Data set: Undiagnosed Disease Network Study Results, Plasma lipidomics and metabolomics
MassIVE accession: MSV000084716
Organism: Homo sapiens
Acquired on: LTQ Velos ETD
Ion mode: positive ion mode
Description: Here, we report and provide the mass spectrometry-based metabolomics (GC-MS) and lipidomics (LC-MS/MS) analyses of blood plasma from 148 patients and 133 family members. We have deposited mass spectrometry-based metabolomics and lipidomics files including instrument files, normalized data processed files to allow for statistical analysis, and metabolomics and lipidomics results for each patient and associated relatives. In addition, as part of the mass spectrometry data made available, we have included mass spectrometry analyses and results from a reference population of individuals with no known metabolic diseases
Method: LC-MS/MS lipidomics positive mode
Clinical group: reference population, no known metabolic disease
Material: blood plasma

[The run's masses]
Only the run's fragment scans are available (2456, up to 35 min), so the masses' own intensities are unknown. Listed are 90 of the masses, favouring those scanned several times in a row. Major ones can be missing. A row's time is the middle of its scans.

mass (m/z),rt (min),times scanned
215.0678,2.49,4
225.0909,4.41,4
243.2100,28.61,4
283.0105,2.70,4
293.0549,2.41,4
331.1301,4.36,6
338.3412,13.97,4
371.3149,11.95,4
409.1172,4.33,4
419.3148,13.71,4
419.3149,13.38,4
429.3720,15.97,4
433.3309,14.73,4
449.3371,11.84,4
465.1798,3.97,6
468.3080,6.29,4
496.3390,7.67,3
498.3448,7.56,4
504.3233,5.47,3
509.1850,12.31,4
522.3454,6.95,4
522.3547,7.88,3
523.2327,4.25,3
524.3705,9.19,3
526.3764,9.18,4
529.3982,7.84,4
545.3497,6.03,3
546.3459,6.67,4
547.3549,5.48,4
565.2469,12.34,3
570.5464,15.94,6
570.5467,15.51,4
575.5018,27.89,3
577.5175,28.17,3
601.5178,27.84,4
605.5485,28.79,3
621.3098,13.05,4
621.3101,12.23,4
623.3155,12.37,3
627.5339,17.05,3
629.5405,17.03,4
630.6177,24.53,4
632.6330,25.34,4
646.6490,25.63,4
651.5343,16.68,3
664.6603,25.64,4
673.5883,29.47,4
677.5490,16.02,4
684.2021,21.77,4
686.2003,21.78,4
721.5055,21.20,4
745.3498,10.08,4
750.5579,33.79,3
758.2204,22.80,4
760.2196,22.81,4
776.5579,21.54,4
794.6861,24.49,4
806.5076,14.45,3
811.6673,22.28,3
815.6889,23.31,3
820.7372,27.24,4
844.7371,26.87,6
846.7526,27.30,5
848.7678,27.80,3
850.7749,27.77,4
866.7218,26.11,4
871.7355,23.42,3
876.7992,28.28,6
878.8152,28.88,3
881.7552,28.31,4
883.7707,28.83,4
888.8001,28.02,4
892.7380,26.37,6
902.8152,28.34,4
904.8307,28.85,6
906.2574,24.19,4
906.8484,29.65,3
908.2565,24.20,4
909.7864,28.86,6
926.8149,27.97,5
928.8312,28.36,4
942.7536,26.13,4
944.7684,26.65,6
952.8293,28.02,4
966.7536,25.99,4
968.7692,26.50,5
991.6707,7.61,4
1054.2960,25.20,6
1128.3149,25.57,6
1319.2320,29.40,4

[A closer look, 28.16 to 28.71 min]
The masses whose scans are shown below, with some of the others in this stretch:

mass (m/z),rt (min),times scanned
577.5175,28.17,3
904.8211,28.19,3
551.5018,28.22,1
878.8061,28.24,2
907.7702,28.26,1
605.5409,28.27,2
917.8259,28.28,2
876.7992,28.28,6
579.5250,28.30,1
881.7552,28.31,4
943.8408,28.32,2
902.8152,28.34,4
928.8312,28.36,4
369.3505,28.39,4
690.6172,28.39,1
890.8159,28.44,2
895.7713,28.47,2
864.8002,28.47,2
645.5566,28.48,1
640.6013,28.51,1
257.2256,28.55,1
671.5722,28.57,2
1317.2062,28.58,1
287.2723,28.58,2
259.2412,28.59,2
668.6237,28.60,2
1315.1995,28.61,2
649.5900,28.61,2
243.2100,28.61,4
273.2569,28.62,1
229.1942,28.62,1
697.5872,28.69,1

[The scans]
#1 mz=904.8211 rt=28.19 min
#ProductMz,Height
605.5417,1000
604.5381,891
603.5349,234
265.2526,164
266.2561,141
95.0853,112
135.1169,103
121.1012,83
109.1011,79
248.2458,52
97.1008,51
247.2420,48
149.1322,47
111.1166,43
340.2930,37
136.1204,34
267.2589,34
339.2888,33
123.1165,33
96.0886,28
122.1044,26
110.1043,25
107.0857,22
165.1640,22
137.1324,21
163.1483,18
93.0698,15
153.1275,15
Ion formula C57H108NO6+; adduct and structure open. What was isolated is the M+2 isotope of that ion.

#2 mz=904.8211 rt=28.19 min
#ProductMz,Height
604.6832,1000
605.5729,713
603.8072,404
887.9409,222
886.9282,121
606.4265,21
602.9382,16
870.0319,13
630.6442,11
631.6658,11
Ion formula probably C57H108NO6+. What was isolated is the M+2 isotope of that ion.

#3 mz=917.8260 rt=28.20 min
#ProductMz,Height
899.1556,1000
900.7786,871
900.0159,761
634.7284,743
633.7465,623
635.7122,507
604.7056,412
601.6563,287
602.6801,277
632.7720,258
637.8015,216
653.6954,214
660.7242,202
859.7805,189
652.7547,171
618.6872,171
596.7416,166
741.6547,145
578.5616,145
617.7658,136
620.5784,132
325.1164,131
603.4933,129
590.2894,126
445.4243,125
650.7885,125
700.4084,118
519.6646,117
Ion formula probably C57H109N2O6+. Another ion of the same compound would help confirm this.

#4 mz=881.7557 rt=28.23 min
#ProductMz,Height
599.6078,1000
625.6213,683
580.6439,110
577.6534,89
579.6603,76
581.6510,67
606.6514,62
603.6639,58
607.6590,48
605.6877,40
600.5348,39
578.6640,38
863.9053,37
C55H102NaO6+; most likely C55H102O6 as [M+Na]+. No structure assigned. A better scan would help confirm this.
Peaks:
  599.6078: C40H80NaO+

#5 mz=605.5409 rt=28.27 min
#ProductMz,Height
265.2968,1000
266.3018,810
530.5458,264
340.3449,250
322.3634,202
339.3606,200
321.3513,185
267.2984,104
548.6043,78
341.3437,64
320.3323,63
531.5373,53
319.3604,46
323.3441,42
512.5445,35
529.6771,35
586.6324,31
Ion formula probably C39H71O4+. What was isolated is the M+2 isotope of that ion.

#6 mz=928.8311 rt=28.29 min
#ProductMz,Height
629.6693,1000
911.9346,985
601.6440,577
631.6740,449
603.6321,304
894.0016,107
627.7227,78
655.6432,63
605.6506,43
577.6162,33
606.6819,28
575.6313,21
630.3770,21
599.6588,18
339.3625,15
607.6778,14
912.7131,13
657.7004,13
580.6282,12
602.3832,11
Ion formula probably C59H110NO6+.

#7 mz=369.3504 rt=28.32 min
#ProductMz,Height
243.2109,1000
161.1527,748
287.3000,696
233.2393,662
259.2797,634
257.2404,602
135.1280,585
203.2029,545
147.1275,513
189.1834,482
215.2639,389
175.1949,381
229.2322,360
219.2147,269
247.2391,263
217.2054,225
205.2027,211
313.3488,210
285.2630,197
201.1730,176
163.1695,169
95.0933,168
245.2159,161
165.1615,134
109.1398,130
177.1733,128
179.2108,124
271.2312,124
Ion formula probably C27H45+. A better scan would help confirm this. Much of the strong signal is not assigned to this ion.

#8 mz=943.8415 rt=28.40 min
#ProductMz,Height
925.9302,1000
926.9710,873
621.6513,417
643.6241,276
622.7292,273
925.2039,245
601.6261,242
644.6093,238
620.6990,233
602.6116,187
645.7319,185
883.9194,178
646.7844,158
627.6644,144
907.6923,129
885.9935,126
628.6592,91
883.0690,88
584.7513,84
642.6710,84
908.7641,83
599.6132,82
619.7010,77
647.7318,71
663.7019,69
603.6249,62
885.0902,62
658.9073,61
Ion formula probably C59H111N2O6+. Another ion of the same compound would help confirm this.

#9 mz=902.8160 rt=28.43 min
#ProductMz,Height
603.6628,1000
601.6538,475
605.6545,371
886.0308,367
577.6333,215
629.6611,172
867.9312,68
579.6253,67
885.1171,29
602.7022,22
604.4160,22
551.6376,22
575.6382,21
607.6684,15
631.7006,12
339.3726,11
Ion formula C57H108NO6+; adduct and structure open.

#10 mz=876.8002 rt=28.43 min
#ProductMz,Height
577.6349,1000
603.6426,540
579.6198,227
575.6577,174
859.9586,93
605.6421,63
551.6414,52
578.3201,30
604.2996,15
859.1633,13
This mass peaks at the same time as that of scan 4, and together they fit one molecule, C55H102O6, as [M+Na]+ there and [M+NH4]+ here. So this ion is probably C55H106NO6+.

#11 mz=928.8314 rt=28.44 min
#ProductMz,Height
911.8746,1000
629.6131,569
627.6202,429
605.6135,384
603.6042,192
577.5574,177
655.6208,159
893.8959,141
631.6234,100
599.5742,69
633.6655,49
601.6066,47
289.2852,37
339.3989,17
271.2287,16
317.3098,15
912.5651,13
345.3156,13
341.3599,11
Ion formula probably C59H110NO6+. A better scan would help confirm this.

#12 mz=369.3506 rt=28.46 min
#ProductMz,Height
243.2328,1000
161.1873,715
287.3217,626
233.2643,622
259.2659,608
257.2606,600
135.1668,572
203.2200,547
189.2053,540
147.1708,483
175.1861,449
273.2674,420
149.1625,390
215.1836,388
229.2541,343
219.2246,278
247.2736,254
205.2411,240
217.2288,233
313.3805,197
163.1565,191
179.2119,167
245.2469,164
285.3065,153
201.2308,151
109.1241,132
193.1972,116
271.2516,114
Ion formula probably C27H45+. A better scan would help confirm this. Much of the strong signal is not assigned to this ion.

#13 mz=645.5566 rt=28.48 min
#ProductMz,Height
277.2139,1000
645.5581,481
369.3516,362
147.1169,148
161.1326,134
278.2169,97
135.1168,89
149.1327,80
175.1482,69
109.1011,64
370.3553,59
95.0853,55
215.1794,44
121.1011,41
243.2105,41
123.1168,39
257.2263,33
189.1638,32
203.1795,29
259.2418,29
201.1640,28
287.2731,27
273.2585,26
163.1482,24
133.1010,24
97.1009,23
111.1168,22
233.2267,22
A weak lead: CE 16:1, C43H74O2, [M+Na]+.
Peaks:
  95.0853: C7H11+
  109.1011: C8H13+
  121.1011: C9H13+
  135.1168: C10H15+
  147.1169: C11H15+
  149.1327: C11H17+
  161.1326: C12H17+
  175.1482: C13H19+
  215.1794: C16H23+
  243.2105: C18H27+
  277.2139: C16H30NaO2+
  369.3516: C27H45+
  645.5581: C43H74NaO2+ (precursor)

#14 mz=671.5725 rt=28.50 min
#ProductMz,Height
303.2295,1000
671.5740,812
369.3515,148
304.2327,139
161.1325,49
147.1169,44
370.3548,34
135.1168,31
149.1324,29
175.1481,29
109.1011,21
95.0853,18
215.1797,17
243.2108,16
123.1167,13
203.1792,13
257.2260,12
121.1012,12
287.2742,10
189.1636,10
A weak lead: CE 18:2, C45H76O2, [M+Na]+.
Peaks:
  147.1169: C11H15+
  161.1325: C12H17+
  303.2295: C18H32NaO2+
  369.3515: C27H45+
  671.5740: C45H76NaO2+ (precursor)

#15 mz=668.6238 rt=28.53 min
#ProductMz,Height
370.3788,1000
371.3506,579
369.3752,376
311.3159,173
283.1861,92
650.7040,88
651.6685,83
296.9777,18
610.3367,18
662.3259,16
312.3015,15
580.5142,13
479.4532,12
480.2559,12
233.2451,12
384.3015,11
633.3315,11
Ion formula probably C45H80NO2+. What was isolated is the M+2 isotope of that ion.

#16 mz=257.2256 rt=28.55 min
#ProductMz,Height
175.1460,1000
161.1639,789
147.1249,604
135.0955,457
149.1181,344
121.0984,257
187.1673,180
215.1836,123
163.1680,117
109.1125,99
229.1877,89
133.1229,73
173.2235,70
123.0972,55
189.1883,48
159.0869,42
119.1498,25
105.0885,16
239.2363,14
Ion formula C19H29+; adduct and structure open. A better scan would help confirm this. Much of the strong signal is not assigned to this ion.

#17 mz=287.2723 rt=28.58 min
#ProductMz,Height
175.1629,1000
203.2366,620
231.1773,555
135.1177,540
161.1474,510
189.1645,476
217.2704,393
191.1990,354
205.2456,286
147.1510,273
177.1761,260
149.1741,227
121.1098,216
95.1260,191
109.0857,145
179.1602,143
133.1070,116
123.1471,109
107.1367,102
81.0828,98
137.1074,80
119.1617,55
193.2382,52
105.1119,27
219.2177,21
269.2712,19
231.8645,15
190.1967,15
Ion formula C21H35+; adduct and structure open. A better scan would help confirm this. Much of the strong signal is not assigned to this ion.

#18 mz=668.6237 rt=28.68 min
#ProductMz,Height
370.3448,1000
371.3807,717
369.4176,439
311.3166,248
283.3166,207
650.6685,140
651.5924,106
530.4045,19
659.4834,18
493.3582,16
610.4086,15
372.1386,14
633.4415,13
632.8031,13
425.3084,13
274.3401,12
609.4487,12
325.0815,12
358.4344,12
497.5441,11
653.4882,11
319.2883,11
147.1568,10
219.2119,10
Ion formula probably C45H80NO2+. What was isolated is the M+2 isotope of that ion.

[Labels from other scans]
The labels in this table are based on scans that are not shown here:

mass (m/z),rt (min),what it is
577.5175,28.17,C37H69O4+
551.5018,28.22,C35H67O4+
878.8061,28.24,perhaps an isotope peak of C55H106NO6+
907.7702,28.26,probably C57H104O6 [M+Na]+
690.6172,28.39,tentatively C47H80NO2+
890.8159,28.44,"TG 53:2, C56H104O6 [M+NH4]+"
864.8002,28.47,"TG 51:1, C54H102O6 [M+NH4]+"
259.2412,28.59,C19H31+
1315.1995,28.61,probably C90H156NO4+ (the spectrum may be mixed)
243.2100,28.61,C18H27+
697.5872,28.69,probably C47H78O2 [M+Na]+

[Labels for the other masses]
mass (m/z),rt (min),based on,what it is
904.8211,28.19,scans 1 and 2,perhaps an isotope peak of C57H108NO6+
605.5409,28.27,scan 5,perhaps an isotope peak of C39H71O4+
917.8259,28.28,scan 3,tentatively C57H109N2O6+
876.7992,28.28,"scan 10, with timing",probably [M+NH4]+ of the molecule that gives 881.7552 (C55H102O6)
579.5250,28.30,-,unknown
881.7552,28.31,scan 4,probably C55H102O6 [M+Na]+
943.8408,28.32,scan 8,tentatively C59H111N2O6+
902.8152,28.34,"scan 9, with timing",probably [M+NH4]+ of the molecule that gives 907.7702 (C57H104O6)
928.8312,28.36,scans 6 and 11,tentatively C59H110NO6+
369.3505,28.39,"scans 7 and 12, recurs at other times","tentatively C27H45+ (the spectrum may be mixed) (perhaps background, or a peak's tail)"
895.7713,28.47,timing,probably [M+Na]+ of the molecule that gives 890.8159 (TG 53:2)
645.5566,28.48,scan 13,"tentatively CE 16:1, C43H74O2 [M+Na]+"
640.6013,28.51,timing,probably [M+NH4]+ of the molecule that gives 645.5566 (tentatively CE 16:1)
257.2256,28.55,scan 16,probably C19H29+ (the spectrum may be mixed)
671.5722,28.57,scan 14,"tentatively CE 18:2, C45H76O2 [M+Na]+"
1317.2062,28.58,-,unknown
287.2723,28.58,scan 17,probably C21H35+ (the spectrum may be mixed)
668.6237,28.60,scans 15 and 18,perhaps an isotope peak of C45H80NO2+
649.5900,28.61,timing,probably [M+H]+ of the molecule that gives 671.5722 (tentatively CE 18:2)
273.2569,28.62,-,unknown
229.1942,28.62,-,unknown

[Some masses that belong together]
- At 28.26 min, 2 masses probably come from one molecule, C57H104O6: 907.7702 [M+Na]+ and 902.8152 [M+NH4]+.
- At 28.31 min, 2 masses probably come from one molecule, C55H102O6: 881.7552 [M+Na]+ and 876.7992 [M+NH4]+.
- At 28.44 min, 2 masses probably come from one molecule, TG 53:2 (C56H104O6): 890.8159 [M+NH4]+ and 895.7713 [M+Na]+.
- At 28.48 min, 2 masses probably come from one molecule, tentatively CE 16:1 (C43H74O2): 645.5566 [M+Na]+ and 640.6013 [M+NH4]+.
- At 28.57 min, 2 masses probably come from one molecule, tentatively CE 18:2 (C45H76O2): 671.5722 [M+Na]+ and 649.5900 [M+H]+.